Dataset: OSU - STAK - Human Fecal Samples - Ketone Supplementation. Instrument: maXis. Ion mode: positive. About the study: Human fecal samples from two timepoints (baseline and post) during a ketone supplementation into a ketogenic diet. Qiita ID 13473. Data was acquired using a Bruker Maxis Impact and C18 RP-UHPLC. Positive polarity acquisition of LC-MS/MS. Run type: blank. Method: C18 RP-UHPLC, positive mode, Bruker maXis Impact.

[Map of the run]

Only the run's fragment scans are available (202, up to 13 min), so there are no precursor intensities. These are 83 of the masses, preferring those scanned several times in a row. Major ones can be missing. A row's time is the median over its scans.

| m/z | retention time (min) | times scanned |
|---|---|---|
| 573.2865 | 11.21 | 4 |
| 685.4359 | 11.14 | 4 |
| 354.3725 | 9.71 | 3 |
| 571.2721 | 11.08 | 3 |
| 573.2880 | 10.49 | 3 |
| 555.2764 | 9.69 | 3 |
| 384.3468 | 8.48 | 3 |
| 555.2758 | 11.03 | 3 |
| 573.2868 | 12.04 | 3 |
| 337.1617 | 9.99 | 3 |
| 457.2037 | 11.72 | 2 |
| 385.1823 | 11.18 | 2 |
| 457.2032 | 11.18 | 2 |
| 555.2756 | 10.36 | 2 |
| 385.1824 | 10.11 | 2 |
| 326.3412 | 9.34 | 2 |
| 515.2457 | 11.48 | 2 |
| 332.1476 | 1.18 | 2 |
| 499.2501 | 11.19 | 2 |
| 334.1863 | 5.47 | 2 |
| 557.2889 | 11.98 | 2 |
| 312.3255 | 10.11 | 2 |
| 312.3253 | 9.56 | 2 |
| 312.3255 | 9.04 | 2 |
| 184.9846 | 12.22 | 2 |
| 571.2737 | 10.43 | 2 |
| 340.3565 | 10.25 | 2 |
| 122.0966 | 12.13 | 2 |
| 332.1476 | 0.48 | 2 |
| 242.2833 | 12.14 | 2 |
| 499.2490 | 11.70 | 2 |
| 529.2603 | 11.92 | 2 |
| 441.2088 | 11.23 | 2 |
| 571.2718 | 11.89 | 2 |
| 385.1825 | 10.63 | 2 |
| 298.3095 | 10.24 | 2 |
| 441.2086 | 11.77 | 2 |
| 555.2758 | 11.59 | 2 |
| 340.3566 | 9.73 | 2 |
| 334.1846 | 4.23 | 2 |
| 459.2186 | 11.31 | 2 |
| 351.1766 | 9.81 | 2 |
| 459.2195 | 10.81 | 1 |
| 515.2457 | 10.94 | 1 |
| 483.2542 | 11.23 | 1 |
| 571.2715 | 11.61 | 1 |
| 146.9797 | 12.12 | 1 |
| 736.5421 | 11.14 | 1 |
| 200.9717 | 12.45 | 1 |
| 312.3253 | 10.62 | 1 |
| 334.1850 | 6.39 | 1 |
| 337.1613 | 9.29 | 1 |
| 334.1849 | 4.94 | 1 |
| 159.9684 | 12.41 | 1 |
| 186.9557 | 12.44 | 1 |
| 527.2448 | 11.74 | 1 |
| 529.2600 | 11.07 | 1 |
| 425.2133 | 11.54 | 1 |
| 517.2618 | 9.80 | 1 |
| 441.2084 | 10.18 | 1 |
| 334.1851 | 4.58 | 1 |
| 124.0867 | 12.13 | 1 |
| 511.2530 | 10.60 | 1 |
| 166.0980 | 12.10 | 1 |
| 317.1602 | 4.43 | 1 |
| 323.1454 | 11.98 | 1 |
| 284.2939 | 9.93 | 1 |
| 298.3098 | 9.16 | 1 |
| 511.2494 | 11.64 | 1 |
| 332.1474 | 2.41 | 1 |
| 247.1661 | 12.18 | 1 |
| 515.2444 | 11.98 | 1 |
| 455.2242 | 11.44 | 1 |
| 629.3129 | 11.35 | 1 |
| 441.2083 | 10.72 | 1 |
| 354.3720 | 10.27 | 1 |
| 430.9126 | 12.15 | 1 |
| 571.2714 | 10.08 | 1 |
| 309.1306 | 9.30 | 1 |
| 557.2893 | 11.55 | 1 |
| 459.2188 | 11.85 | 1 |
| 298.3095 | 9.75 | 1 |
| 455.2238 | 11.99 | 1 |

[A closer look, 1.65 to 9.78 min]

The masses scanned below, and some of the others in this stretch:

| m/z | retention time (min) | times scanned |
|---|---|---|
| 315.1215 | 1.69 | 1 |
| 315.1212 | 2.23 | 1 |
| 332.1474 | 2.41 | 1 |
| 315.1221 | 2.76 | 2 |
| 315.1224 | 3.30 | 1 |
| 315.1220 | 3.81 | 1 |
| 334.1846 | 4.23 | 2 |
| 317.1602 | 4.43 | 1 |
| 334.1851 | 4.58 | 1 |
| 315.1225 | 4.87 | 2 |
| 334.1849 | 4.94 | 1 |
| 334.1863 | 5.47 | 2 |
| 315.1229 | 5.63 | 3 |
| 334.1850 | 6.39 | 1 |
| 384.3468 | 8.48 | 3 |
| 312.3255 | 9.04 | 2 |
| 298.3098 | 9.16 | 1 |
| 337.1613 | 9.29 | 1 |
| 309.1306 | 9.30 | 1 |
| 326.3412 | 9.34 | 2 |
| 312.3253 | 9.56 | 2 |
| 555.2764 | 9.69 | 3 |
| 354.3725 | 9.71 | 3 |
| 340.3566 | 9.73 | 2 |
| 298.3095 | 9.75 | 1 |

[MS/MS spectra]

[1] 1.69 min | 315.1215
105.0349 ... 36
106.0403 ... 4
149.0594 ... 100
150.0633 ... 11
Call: [M+H]+ of C18H18O5, probably Diethylene glycol dibenzoate, O=C(OCCOCCOC(=O)c1ccccc1)c1ccccc1. A better scan would help confirm this. Confidence 0.83.
Fragment ions:
  149.0594: C9H9O2+ loss of C9H10O3
Possible structures for C18H18O5 [M+H]+ (probability):
  Diethylene glycol dibenzoate, O=C(OCCOCCOC(=O)c1ccccc1)c1ccccc1 (0.83)
  not listed (0.17)

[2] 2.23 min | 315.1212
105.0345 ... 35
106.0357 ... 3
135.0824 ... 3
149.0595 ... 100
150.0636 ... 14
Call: [M+H]+ of C18H18O5, probably Diethylene glycol dibenzoate, O=C(OCCOCCOC(=O)c1ccccc1)c1ccccc1. A better scan would help confirm this. Confidence 0.85.
Fragment ions:
  105.0345: C7H5O+ benzoyl
  149.0595: C9H9O2+ loss of C9H10O3
Possible structures for C18H18O5 [M+H]+ (probability):
  Diethylene glycol dibenzoate, O=C(OCCOCCOC(=O)c1ccccc1)c1ccccc1 (0.85)
  not listed (0.15)

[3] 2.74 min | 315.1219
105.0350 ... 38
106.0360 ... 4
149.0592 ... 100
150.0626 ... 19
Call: [M+H]+ of C18H18O5, probably Diethylene glycol dibenzoate, O=C(OCCOCCOC(=O)c1ccccc1)c1ccccc1. A better scan would help confirm this. Confidence 0.87.
Fragment ions:
  149.0592: C9H9O2+ loss of C9H10O3
Possible structures for C18H18O5 [M+H]+ (probability):
  Diethylene glycol dibenzoate, O=C(OCCOCCOC(=O)c1ccccc1)c1ccccc1 (0.87)
  not listed (0.13)

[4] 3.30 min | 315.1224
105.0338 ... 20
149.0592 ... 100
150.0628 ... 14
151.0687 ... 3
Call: [M+H]+ of C18H18O5, probably Diethylene glycol dibenzoate, O=C(OCCOCCOC(=O)c1ccccc1)c1ccccc1. Confidence 0.84.
Fragment ions:
  105.0338: C7H5O+ benzoyl
  149.0592: C9H9O2+ loss of C9H10O3
Possible structures for C18H18O5 [M+H]+ (probability):
  Diethylene glycol dibenzoate, O=C(OCCOCCOC(=O)c1ccccc1)c1ccccc1 (0.84)
  not listed (0.16)

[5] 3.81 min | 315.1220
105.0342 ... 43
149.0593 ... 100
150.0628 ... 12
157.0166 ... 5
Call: [M+H]+ of C18H18O5, probably Diethylene glycol dibenzoate, O=C(OCCOCCOC(=O)c1ccccc1)c1ccccc1. Confidence 0.84.
Fragment ions:
  105.0342: C7H5O+ benzoyl
  149.0593: C9H9O2+ loss of C9H10O3
Possible structures for C18H18O5 [M+H]+ (probability):
  Diethylene glycol dibenzoate, O=C(OCCOCCOC(=O)c1ccccc1)c1ccccc1 (0.84)
  not listed (0.16)

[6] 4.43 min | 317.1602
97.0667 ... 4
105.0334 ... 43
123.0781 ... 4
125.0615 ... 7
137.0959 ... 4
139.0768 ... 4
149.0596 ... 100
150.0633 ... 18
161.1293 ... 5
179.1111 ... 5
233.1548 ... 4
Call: Candidate ion formulas, none certain: C16H21N4O3+ 0.24.

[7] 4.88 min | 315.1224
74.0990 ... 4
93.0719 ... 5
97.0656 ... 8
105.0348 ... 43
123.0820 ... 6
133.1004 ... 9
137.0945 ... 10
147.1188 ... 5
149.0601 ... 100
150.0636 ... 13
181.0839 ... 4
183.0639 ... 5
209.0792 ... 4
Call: [M+H]+ of C18H18O5, probably Diethylene glycol dibenzoate, O=C(OCCOCCOC(=O)c1ccccc1)c1ccccc1. A better scan would help confirm this. Confidence 0.84.
Fragment ions:
  97.0656: C6H9O+
  133.1004: C10H13+ loss of C8H6O5
  149.0601: C9H9O2+ loss of C9H10O3
Possible structures for C18H18O5 [M+H]+ (probability):
  Diethylene glycol dibenzoate, O=C(OCCOCCOC(=O)c1ccccc1)c1ccccc1 (0.84)
  not listed (0.16)

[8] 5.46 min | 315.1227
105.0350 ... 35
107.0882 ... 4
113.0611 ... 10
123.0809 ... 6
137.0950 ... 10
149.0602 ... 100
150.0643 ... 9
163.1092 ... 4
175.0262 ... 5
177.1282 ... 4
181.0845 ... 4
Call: [M+H]+ of C18H18O5, probably Diethylene glycol dibenzoate, O=C(OCCOCCOC(=O)c1ccccc1)c1ccccc1. A better scan would help confirm this. Confidence 0.81.
Fragment ions:
  123.0809: C8H11O+ loss of C10H8O4
  149.0602: C9H9O2+ loss of C9H10O3
Possible structures for C18H18O5 [M+H]+ (probability):
  Diethylene glycol dibenzoate, O=C(OCCOCCOC(=O)c1ccccc1)c1ccccc1 (0.81)
  not listed (0.19)

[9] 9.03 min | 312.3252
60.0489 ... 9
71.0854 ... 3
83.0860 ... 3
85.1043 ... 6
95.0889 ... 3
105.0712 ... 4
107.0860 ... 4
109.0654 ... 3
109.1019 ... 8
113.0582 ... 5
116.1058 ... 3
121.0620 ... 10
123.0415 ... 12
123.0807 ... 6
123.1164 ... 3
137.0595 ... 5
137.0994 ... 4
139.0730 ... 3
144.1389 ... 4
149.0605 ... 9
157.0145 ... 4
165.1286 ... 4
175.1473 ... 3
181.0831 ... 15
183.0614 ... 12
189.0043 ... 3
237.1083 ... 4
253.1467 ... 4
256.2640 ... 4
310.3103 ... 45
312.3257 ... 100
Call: Tentative composition C20H42NO+.

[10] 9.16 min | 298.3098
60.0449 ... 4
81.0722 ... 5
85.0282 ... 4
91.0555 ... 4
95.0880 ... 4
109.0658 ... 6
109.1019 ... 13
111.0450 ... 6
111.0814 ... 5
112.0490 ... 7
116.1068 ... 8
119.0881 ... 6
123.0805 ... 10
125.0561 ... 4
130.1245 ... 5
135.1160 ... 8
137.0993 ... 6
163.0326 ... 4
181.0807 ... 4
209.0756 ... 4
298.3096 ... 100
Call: Likely formula C19H39NO ([M+H]+, ion C19H40NO+).

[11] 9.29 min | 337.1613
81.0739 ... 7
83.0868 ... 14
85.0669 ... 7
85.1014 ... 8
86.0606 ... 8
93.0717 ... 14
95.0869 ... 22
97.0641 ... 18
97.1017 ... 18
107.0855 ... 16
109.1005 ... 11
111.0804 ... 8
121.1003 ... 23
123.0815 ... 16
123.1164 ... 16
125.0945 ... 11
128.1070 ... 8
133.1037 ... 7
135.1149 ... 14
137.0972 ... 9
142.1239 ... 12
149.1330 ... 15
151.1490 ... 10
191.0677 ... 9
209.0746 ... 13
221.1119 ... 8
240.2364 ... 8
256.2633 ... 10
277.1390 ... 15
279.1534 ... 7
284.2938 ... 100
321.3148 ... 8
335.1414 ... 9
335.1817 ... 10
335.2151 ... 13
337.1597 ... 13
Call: Tentative composition C16H26NaO6+. The call may need more than this one scan.

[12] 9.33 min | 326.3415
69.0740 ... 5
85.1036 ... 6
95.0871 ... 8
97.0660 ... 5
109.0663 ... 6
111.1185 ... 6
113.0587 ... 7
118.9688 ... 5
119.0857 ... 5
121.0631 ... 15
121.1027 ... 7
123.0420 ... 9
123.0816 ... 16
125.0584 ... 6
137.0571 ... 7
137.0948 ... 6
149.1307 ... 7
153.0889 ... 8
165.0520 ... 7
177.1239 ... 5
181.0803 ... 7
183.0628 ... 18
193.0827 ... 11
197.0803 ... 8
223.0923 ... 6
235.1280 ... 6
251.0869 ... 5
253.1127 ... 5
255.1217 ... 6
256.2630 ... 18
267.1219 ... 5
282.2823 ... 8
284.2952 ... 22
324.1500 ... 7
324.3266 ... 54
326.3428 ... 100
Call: Tentative composition C21H44NO+. A better scan would help confirm this.

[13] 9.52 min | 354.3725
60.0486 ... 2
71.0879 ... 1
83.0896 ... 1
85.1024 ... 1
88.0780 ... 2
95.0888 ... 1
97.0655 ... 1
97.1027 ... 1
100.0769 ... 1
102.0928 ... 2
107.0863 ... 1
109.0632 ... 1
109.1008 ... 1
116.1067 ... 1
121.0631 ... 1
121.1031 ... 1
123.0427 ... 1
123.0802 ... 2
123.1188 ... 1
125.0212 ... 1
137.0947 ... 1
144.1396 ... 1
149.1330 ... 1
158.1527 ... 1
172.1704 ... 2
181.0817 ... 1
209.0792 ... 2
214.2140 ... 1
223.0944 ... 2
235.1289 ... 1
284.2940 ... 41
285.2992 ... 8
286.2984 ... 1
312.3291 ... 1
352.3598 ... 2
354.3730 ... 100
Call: Ion formula C23H48NO+; adduct and structure open. A better scan would help confirm this.

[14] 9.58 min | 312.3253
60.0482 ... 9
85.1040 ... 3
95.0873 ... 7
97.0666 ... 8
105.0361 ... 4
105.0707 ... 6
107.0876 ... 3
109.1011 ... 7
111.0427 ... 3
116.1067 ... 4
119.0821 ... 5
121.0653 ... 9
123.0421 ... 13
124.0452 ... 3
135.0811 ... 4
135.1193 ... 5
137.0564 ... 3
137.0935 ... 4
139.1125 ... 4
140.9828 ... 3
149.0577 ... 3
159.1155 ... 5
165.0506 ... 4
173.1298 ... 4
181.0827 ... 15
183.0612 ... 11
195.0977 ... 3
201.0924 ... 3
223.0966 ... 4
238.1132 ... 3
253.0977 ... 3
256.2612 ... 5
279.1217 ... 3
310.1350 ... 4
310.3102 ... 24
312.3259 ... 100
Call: Tentative composition C20H42NO+. A better scan would help confirm this.

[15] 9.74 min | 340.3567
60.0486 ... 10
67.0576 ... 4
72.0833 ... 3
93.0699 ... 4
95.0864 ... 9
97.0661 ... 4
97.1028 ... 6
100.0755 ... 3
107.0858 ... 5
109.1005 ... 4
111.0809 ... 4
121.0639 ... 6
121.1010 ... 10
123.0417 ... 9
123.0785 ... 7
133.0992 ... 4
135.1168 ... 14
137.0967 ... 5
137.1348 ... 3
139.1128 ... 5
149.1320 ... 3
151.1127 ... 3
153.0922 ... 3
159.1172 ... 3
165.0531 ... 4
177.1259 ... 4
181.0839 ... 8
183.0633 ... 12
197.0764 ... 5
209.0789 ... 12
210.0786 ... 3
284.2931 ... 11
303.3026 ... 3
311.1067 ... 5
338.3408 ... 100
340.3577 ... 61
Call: Tentative composition C22H46NO+. A better scan would help confirm this.

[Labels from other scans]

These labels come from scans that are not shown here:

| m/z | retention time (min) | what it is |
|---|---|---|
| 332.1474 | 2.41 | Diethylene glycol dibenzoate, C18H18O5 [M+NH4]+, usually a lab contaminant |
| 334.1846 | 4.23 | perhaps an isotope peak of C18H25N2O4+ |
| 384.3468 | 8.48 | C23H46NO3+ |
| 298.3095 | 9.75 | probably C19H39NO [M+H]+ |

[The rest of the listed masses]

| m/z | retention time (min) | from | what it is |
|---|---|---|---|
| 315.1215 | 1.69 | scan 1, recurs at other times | likely Diethylene glycol dibenzoate, C18H18O5 [M+H]+, usually a lab contaminant (perhaps background, or a peak's tail) |
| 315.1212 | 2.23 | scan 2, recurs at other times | likely Diethylene glycol dibenzoate, C18H18O5 [M+H]+, usually a lab contaminant (perhaps background, or a peak's tail) |
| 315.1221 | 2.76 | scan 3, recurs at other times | likely Diethylene glycol dibenzoate, C18H18O5 [M+H]+, usually a lab contaminant (perhaps background, or a peak's tail) |
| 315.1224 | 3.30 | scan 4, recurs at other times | likely Diethylene glycol dibenzoate, C18H18O5 [M+H]+, usually a lab contaminant (perhaps background, or a peak's tail) |
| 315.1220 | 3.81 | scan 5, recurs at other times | likely Diethylene glycol dibenzoate, C18H18O5 [M+H]+, usually a lab contaminant (perhaps background, or a peak's tail) |
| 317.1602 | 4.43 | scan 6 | no label |
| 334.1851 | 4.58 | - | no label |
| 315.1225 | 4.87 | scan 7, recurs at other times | likely Diethylene glycol dibenzoate, C18H18O5 [M+H]+, usually a lab contaminant (perhaps background, or a peak's tail) |
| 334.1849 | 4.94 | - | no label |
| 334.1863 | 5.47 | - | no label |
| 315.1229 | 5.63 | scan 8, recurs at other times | likely Diethylene glycol dibenzoate, C18H18O5 [M+H]+, usually a lab contaminant (perhaps background, or a peak's tail) |
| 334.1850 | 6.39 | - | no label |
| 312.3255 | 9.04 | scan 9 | tentatively C20H42NO+ |
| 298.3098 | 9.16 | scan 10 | probably C19H39NO [M+H]+ |
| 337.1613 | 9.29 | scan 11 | tentatively C16H26NaO6+ |
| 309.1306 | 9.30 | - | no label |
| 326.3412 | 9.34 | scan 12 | tentatively C21H44NO+ |
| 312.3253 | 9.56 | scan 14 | tentatively C20H42NO+ |
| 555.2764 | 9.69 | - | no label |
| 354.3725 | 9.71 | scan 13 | probably C23H48NO+ |
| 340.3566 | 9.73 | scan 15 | tentatively C22H46NO+ |